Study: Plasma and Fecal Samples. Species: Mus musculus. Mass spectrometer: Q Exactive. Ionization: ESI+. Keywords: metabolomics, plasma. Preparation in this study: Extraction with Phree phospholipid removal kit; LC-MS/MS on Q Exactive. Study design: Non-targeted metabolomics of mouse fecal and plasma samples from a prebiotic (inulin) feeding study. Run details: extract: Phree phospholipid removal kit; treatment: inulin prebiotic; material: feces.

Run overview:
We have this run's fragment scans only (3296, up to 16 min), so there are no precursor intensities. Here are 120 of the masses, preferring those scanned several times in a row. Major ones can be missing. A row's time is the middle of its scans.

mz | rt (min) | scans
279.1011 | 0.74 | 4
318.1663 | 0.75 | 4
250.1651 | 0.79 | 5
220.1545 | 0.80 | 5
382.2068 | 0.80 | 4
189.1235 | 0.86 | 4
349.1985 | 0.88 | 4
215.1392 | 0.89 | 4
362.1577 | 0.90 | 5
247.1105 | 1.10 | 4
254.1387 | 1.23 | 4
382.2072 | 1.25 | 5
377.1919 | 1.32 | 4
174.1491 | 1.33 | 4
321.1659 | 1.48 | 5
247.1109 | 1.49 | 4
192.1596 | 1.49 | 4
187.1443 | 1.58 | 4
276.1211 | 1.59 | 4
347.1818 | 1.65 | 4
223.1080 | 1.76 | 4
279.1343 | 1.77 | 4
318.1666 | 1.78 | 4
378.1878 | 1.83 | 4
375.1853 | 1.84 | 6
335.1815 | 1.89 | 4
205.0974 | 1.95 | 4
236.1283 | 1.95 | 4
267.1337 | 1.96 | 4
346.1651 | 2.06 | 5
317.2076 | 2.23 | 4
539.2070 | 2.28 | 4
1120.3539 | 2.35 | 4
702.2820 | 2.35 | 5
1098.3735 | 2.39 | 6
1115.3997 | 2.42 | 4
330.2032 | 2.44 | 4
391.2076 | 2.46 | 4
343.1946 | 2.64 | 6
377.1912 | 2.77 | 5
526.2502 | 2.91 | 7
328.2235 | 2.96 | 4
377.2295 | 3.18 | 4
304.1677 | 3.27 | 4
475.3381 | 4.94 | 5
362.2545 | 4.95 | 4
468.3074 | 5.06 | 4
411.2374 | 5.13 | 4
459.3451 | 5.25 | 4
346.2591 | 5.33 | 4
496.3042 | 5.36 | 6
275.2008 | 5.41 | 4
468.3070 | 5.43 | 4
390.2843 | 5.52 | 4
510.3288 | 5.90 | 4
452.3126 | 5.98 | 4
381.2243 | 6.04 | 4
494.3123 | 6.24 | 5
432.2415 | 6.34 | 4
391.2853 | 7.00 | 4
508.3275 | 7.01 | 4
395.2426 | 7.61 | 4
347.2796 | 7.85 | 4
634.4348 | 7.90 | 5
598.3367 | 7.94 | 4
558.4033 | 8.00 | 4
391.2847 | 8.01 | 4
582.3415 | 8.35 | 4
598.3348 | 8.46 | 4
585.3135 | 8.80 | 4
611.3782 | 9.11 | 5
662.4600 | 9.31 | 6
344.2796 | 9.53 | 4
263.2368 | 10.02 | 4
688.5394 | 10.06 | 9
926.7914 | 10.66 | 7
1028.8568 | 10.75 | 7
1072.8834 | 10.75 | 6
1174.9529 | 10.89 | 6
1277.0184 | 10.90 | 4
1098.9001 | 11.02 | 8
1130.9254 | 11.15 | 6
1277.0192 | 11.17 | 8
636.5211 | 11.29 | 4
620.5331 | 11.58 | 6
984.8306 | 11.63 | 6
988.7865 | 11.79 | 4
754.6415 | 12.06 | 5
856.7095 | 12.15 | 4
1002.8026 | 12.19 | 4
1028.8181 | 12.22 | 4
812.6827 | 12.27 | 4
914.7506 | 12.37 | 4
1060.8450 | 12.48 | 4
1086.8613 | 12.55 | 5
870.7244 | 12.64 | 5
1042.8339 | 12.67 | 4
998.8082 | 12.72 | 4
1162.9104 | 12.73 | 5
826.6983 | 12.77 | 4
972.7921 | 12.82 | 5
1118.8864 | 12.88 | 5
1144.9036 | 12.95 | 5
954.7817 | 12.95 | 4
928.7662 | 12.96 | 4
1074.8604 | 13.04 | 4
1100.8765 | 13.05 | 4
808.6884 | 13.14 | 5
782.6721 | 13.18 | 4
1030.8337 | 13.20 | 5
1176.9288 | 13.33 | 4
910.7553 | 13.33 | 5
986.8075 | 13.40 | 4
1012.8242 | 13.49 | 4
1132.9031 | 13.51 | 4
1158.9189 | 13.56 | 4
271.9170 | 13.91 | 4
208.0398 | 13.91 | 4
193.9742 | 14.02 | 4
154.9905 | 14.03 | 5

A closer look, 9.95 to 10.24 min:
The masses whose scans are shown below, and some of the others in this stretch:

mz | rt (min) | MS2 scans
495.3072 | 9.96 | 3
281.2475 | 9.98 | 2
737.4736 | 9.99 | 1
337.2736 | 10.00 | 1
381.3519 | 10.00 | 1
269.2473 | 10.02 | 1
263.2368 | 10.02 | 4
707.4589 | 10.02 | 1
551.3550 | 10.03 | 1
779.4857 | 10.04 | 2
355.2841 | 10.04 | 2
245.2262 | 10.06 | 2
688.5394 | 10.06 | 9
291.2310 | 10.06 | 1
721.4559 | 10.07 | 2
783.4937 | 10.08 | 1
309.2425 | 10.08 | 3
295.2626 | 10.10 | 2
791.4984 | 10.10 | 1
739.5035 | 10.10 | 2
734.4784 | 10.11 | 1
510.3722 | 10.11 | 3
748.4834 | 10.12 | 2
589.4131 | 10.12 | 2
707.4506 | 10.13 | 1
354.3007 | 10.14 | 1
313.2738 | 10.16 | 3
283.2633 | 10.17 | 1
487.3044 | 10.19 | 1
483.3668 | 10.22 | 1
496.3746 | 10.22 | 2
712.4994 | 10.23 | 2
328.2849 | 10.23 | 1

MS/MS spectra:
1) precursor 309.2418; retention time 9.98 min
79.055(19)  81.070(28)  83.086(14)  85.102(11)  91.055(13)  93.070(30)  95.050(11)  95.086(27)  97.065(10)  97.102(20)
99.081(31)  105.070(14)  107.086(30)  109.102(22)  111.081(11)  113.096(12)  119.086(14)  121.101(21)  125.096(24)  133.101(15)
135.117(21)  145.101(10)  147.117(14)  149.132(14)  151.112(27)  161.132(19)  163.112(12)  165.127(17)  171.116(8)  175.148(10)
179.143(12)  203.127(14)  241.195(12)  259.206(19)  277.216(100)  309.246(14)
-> The ion is C19H33O3+.
Assigned peaks: 309.246 C19H33O3+ (precursor); 277.216 C18H29O2+; 259.206 C18H27O+; 241.195 C18H25+; 179.143 C12H19O+; 175.148 C13H19+; 165.127 C11H17O+; 163.112 C11H15O+; 161.132 C12H17+; 151.112 C10H15O+; 149.132 C11H17+; 147.117 C11H15+; 145.101 C11H13+; 135.117 C10H15+; 133.101 C10H13+; 125.096 C8H13O+; 121.101 C9H13+; 119.086 C9H11+; 113.096 C7H13O+; 111.081 C7H11O+; 109.102 C8H13+; 107.086 C8H11+; 105.070 C8H9+; 99.081 C6H11O+; 97.102 C7H13+; 97.065 C6H9O+; 95.086 C7H11+; 95.050 C6H7O+; 93.070 C7H9+; 91.055 C7H7+; 85.102 C6H13+; 83.086 C6H11+; 81.070 C6H9+; 79.055 C6H7+

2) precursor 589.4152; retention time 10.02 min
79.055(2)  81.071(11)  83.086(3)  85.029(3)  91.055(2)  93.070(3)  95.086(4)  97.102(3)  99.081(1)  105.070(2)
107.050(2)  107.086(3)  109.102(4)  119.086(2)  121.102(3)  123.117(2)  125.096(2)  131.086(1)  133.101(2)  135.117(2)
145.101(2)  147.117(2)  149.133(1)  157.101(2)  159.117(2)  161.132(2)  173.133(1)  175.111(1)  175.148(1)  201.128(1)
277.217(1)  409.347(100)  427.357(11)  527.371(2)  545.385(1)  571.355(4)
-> By mass alone: 81.071 C6H9+. Candidate ion formulas, none certain: C32H61O7S+, score 0.21. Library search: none.

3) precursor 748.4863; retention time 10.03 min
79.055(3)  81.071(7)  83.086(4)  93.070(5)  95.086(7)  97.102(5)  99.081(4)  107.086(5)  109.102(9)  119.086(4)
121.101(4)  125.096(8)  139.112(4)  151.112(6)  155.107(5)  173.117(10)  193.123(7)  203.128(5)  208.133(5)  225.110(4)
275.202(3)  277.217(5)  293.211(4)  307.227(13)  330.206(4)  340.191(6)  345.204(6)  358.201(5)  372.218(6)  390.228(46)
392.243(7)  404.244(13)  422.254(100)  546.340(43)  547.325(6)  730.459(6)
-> Best ion formula, uncertain: C38H70NO13+.
Assigned peaks: 546.340 C28H50O10+•; 404.244 C23H34NO5+; 392.243 C22H34NO5+; 390.228 C22H32NO5+; 372.218 C22H30NO4+; 358.201 C21H28NO4+; 340.191 C21H26NO3+; 307.227 C19H31O3+; 293.211 C18H29O3+; 277.217 C18H29O2+; 208.133 C12H18NO2+; 203.128 C10H19O4+; 193.123 C12H17O2+; 173.117 C9H17O3+; 155.107 C9H15O2+; 151.112 C10H15O+; 125.096 C8H13O+; 121.101 C9H13+; 109.102 C8H13+; 107.086 C8H11+; 99.081 C6H11O+; 97.102 C7H13+; 95.086 C7H11+; 93.070 C7H9+; 81.071 C6H9+

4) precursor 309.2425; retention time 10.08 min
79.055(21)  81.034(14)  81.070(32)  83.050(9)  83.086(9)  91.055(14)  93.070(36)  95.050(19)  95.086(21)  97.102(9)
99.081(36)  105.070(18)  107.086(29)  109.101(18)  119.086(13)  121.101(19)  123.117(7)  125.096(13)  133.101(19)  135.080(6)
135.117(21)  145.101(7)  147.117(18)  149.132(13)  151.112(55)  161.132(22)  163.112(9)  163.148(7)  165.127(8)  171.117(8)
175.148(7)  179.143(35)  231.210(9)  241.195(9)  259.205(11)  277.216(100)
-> The ion is C19H33O3+.
Assigned peaks: 277.216 C18H29O2+; 259.205 C18H27O+; 241.195 C18H25+; 231.210 C17H27+; 179.143 C12H19O+; 175.148 C13H19+; 165.127 C11H17O+; 163.148 C12H19+; 163.112 C11H15O+; 161.132 C12H17+; 151.112 C10H15O+; 149.132 C11H17+; 147.117 C11H15+; 145.101 C11H13+; 135.117 C10H15+; 135.080 C9H11O+; 133.101 C10H13+; 125.096 C8H13O+; 123.117 C9H15+; 121.101 C9H13+; 119.086 C9H11+; 109.101 C8H13+; 107.086 C8H11+; 105.070 C8H9+; 99.081 C6H11O+; 97.102 C7H13+; 95.086 C7H11+; 95.050 C6H7O+; 93.070 C7H9+; 91.055 C7H7+; 83.086 C6H11+; 83.050 C5H7O+; 81.070 C6H9+; 81.034 C5H5O+; 79.055 C6H7+

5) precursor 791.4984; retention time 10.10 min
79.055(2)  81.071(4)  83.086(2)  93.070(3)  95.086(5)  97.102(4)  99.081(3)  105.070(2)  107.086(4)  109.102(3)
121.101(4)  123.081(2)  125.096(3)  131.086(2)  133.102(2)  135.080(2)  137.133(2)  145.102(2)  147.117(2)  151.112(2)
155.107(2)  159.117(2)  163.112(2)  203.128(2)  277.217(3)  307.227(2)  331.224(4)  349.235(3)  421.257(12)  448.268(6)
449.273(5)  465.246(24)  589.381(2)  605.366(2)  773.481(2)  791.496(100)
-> By mass alone: 163.112 C11H15O+, 159.117 C12H15+, 155.107 C9H15O2+, 151.112 C10H15O+, 147.117 C11H15+, 145.102 C11H13+, 137.133 C10H17+, 133.102 C10H13+, 131.086 C10H11+, 125.096 C8H13O+, 123.081 C8H11O+, 121.101 C9H13+, 109.102 C8H13+, 107.086 C8H11+, 105.070 C8H9+, 99.081 C6H11O+, 97.102 C7H13+, 95.086 C7H11+, 93.070 C7H9+, 83.086 C6H11+, 81.071 C6H9+, 79.055 C6H7+. No formula scored well. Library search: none.

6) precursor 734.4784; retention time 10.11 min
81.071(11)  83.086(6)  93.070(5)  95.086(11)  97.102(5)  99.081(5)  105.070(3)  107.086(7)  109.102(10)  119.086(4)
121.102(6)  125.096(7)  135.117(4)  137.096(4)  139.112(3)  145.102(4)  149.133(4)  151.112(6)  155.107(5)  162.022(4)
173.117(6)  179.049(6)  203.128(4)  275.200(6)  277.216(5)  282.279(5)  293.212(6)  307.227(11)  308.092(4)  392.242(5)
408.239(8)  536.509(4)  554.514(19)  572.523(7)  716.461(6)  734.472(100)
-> By mass alone: 155.107 C9H15O2+, 149.133 C11H17+, 145.102 C11H13+, 139.112 C9H15O+, 137.096 C9H13O+, 135.117 C10H15+, 125.096 C8H13O+, 121.102 C9H13+, 119.086 C9H11+, 109.102 C8H13+, 107.086 C8H11+, 105.070 C8H9+, 99.081 C6H11O+, 97.102 C7H13+, 95.086 C7H11+, 93.070 C7H9+, 83.086 C6H11+, 81.071 C6H9+. No formula scored well. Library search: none.

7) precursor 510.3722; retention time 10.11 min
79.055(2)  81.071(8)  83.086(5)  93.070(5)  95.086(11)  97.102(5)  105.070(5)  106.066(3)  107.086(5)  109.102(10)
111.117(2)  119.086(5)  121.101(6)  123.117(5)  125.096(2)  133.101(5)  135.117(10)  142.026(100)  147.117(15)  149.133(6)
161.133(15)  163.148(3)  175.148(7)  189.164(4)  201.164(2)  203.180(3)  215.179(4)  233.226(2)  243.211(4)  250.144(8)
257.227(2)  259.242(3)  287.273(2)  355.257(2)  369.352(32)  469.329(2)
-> [M+H]+ of C29H52NO4P; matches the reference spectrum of CC(C)CCCC(C)C1CCC2C3CC=C4CC(OP(=O)(O)OCCN)CCC4(C)C3CCC12C.
Assigned peaks: 369.352 C27H45+ (*C1CCC2(C)C(=CCC3C2CCC2(C)C(C(C)CCCC(C)C)CCC32)C1); 287.273 C21H35+; 259.242 C19H31+; 257.227 C19H29+; 243.211 C18H27+; 233.226 C17H29+; 215.179 C16H23+; 203.180 C15H23+; 201.164 C15H21+; 189.164 C14H21+; 175.148 C13H19+; 163.148 C12H19+; 161.133 C12H17+; 149.133 C11H17+; 147.117 C11H15+; 142.026 C2H9NO4P+; 135.117 C10H15+; 133.101 C10H13+; 123.117 C9H15+; 121.101 C9H13+; 119.086 C9H11+; 111.117 C8H15+; 109.102 C8H13+; 107.086 C8H11+; 105.070 C8H9+; 97.102 C7H13+; 95.086 C7H11+; 93.070 C7H9+; 83.086 C6H11+; 81.071 C6H9+; 79.055 C6H7+

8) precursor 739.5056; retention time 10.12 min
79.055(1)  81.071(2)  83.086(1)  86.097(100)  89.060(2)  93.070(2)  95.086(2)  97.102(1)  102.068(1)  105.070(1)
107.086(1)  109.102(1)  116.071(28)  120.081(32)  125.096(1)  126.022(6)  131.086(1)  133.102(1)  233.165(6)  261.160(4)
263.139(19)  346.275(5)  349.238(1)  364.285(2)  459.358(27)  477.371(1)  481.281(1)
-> Likely formula C42H66N4O7 ([M+H]+, ion C42H67N4O7+).
Chance of each structure for C42H66N4O7 [M+H]+: CCCCCC=CCC=CCCCCCCCC(=O)NC(C(=O)NC(C(=O)NC(Cc1ccccc1)C(=O)N1CCCC1C(=O)O)C(C)CC)C(C)O (in silico), p=18%; something else, p=82%
Assigned peaks: 459.358 C28H47N2O3+; 346.275 C22H36NO2+; 263.139 C14H19N2O3+; 233.165 C14H21N2O+; 120.081 C8H10N+; 116.071 C5H10NO2+; 86.097 C5H12N+

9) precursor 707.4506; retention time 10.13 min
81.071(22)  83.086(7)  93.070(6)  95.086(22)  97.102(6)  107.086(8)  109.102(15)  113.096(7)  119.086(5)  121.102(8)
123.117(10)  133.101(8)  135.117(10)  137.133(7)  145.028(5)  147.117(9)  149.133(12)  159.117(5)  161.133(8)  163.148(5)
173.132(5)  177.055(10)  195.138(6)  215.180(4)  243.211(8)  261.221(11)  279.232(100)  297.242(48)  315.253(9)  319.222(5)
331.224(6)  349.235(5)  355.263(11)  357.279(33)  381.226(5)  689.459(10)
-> By mass alone: 173.132 C13H17+, 163.148 C12H19+, 161.133 C12H17+, 159.117 C12H15+, 149.133 C11H17+, 147.117 C11H15+, 137.133 C10H17+, 135.117 C10H15+, 133.101 C10H13+, 123.117 C9H15+, 121.102 C9H13+, 113.096 C7H13O+, 109.102 C8H13+, 107.086 C8H11+, 97.102 C7H13+, 95.086 C7H11+, 93.070 C7H9+, 83.086 C6H11+, 81.071 C6H9+. Candidate ion formulas, none certain: C43H63O8+, score 0.41; C36H68O11P+, score 0.21. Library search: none.

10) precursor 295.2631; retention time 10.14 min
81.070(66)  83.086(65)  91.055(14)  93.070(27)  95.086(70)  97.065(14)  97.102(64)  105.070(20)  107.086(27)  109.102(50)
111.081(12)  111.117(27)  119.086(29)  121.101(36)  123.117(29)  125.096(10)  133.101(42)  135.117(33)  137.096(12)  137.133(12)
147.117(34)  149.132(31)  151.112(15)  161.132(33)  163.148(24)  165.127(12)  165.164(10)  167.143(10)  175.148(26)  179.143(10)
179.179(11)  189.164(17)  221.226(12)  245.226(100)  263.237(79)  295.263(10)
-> Likely formula C19H34O2 ([M+H]+, ion C19H35O2+).
Assigned peaks: 295.263 C19H35O2+ (precursor); 263.237 C18H31O+; 245.226 C18H29+; 221.226 C16H29+; 179.179 C13H23+; 179.143 C12H19O+; 167.143 C11H19O+; 165.164 C12H21+; 165.127 C11H17O+; 163.148 C12H19+; 161.132 C12H17+; 151.112 C10H15O+; 149.132 C11H17+; 147.117 C11H15+; 137.133 C10H17+; 137.096 C9H13O+; 135.117 C10H15+; 133.101 C10H13+; 125.096 C8H13O+; 123.117 C9H15+; 121.101 C9H13+; 119.086 C9H11+; 111.117 C8H15+; 111.081 C7H11O+; 109.102 C8H13+; 107.086 C8H11+; 105.070 C8H9+; 97.102 C7H13+; 97.065 C6H9O+; 95.086 C7H11+; 93.070 C7H9+; 91.055 C7H7+; 83.086 C6H11+; 81.070 C6H9+

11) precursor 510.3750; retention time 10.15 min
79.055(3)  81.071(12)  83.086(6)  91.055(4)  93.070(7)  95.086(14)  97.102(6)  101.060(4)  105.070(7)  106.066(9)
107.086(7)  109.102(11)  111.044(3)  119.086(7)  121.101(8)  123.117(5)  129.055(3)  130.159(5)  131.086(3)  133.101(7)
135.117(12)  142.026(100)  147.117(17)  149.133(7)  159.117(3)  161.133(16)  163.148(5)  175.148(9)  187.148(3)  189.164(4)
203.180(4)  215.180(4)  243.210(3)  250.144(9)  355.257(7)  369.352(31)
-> By mass alone: 161.133 C12H17+, 149.133 C11H17+, 147.117 C11H15+, 135.117 C10H15+, 133.101 C10H13+, 123.117 C9H15+, 121.101 C9H13+, 119.086 C9H11+, 109.102 C8H13+, 107.086 C8H11+, 106.066 C7H8N+, 105.070 C8H9+, 97.102 C7H13+, 95.086 C7H11+, 93.070 C7H9+, 83.086 C6H11+, 81.071 C6H9+. No formula scored well. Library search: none.

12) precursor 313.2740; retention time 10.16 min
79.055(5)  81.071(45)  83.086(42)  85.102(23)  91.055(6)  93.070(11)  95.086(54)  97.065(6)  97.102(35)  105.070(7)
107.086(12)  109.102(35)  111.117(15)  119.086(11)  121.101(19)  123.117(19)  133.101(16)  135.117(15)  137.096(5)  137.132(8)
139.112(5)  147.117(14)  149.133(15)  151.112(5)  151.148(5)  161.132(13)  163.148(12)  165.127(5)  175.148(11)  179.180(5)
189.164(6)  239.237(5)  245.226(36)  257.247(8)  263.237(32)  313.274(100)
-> The ion is C19H37O3+.
Assigned peaks: 313.274 C19H37O3+ (precursor); 263.237 C18H31O+; 257.247 C16H33O2+; 245.226 C18H29+; 239.237 C16H31O+; 179.180 C13H23+; 165.127 C11H17O+; 163.148 C12H19+; 161.132 C12H17+; 151.148 C11H19+; 151.112 C10H15O+; 149.133 C11H17+; 147.117 C11H15+; 139.112 C9H15O+; 137.132 C10H17+; 137.096 C9H13O+; 135.117 C10H15+; 133.101 C10H13+; 123.117 C9H15+; 121.101 C9H13+; 119.086 C9H11+; 111.117 C8H15+; 109.102 C8H13+; 107.086 C8H11+; 105.070 C8H9+; 97.102 C7H13+; 97.065 C6H9O+; 95.086 C7H11+; 93.070 C7H9+; 91.055 C7H7+; 85.102 C6H13+; 83.086 C6H11+; 81.071 C6H9+; 79.055 C6H7+

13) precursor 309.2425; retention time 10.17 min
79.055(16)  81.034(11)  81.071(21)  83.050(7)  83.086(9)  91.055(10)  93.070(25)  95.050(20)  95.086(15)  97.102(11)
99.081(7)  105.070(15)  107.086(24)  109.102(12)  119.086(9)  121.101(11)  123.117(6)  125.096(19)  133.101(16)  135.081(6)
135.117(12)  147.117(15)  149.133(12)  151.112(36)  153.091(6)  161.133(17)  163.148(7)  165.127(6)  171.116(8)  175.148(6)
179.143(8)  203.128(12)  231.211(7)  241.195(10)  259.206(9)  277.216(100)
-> The ion is C19H33O3+. Likely class: Fatty Acyls.
Assigned peaks: 277.216 C18H29O2+; 259.206 C18H27O+; 241.195 C18H25+; 231.211 C17H27+; 179.143 C12H19O+; 175.148 C13H19+; 165.127 C11H17O+; 163.148 C12H19+; 161.133 C12H17+; 153.091 C9H13O2+; 151.112 C10H15O+; 149.133 C11H17+; 147.117 C11H15+; 135.117 C10H15+; 135.081 C9H11O+; 133.101 C10H13+; 125.096 C8H13O+; 123.117 C9H15+; 121.101 C9H13+; 119.086 C9H11+; 109.102 C8H13+; 107.086 C8H11+; 105.070 C8H9+; 99.081 C6H11O+; 97.102 C7H13+; 95.086 C7H11+; 95.050 C6H7O+; 93.070 C7H9+; 91.055 C7H7+; 83.086 C6H11+; 83.050 C5H7O+; 81.071 C6H9+; 81.034 C5H5O+; 79.055 C6H7+

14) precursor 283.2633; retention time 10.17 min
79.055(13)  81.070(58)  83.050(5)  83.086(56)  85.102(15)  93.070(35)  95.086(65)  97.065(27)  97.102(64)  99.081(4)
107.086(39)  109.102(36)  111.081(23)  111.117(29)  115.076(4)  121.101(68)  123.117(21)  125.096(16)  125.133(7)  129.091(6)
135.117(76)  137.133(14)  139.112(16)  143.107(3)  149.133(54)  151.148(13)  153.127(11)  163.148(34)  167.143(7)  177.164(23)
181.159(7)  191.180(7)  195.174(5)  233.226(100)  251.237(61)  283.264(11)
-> The ion is C18H35O2+. Likely class: Fatty Acyls.
Assigned peaks: 283.264 C18H35O2+ (precursor); 251.237 C17H31O+; 233.226 C17H29+; 195.174 C13H23O+; 181.159 C12H21O+; 167.143 C11H19O+; 153.127 C10H17O+; 151.148 C11H19+; 149.133 C11H17+; 139.112 C9H15O+; 137.133 C10H17+; 135.117 C10H15+; 129.091 C7H13O2+; 125.133 C9H17+; 125.096 C8H13O+; 123.117 C9H15+; 121.101 C9H13+; 115.076 C6H11O2+; 111.117 C8H15+; 111.081 C7H11O+; 109.102 C8H13+; 107.086 C8H11+; 99.081 C6H11O+; 97.102 C7H13+; 97.065 C6H9O+; 95.086 C7H11+; 93.070 C7H9+; 85.102 C6H13+; 83.086 C6H11+; 83.050 C5H7O+; 81.070 C6H9+; 79.055 C6H7+

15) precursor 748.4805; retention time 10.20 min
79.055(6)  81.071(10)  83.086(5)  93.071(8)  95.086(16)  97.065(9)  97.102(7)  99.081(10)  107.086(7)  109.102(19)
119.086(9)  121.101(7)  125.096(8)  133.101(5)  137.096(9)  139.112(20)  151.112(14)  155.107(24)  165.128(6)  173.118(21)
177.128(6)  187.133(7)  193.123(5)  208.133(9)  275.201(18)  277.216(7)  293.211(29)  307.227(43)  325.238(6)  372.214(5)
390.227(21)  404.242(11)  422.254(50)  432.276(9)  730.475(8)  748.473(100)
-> By mass alone: 173.118 C9H17O3+, 137.096 C9H13O+, 133.101 C10H13+, 125.096 C8H13O+, 121.101 C9H13+, 119.086 C9H11+, 109.102 C8H13+, 107.086 C8H11+, 99.081 C6H11O+, 97.102 C7H13+, 97.065 C6H9O+, 95.086 C7H11+, 93.071 C7H9+, 83.086 C6H11+, 81.071 C6H9+, 79.055 C6H7+. Candidate ion formulas, none certain: C45H66NO8+, score 0.11. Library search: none.

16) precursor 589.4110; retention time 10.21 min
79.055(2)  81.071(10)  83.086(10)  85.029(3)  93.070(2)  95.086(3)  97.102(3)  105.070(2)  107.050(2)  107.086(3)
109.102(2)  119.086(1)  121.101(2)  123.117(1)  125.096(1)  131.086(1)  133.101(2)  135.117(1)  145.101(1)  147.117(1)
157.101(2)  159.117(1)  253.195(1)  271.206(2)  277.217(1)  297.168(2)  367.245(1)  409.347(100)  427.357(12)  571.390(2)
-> Likely formula C35H56O7 ([M+H]+, ion C35H57O7+). This scan alone may not settle the call.
Chance of each structure for C35H56O7 [M+H]+: CCC(C=CC(C)C1CCC2C3C(=O)C=C4CC(OC5OC(CO)C(O)C(O)C5O)CCC4(C)C3CCC12C)C(C)C, p=36%; COC12CC=C3C(=CCC4(C)C3CCC4C(C)C=CC(C)C(C)C)C1(C)CCC(OC1OC(CO)C(O)C(O)C1O)C2, p=4%; something else, p=60%
Assigned peaks: 427.357 C29H47O2+; 409.347 C29H45O+; 83.086 C6H11+; 81.071 C6H9+

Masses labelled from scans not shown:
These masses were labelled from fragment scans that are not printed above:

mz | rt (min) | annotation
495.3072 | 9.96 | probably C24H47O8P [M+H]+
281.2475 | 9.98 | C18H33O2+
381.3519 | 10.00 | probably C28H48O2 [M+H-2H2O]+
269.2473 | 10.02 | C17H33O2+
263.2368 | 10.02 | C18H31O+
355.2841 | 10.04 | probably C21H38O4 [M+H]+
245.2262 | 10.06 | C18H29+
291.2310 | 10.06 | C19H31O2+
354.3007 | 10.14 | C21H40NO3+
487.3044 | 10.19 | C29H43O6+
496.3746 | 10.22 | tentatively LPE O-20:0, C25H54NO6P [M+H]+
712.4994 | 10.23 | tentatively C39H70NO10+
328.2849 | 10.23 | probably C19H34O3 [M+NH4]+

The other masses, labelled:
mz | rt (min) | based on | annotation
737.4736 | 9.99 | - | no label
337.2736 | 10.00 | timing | probably [M+H-H2O]+ of the molecule that gives 355.2841 (C21H38O4)
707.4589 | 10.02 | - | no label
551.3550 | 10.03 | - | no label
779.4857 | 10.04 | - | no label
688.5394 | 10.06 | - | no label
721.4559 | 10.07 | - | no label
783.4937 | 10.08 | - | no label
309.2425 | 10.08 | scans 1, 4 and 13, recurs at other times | C19H33O3+ (perhaps background, or a peak's tail)
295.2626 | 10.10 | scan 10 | probably C19H34O2 [M+H]+
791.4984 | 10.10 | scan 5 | no label
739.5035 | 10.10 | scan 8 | probably C42H66N4O7 [M+H]+
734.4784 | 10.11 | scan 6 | no label
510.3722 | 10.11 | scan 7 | putatively CC(C)CCCC(C)C1CCC2C3CC=C4CC(OP(=O)(O)OCCN)CCC4(C)C3CCC12C, C29H52NO4P [M+H]+
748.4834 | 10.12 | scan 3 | tentatively C38H70NO13+
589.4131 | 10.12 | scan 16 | probably C35H56O7 [M+H]+
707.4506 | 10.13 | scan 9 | no label
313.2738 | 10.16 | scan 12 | C19H37O3+
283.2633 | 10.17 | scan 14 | C18H35O2+
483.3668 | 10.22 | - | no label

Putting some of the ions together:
- At 10.04 min, 2 masses probably come from one molecule, C21H38O4: 355.2841 [M+H]+ and 337.2736 [M+H-H2O]+.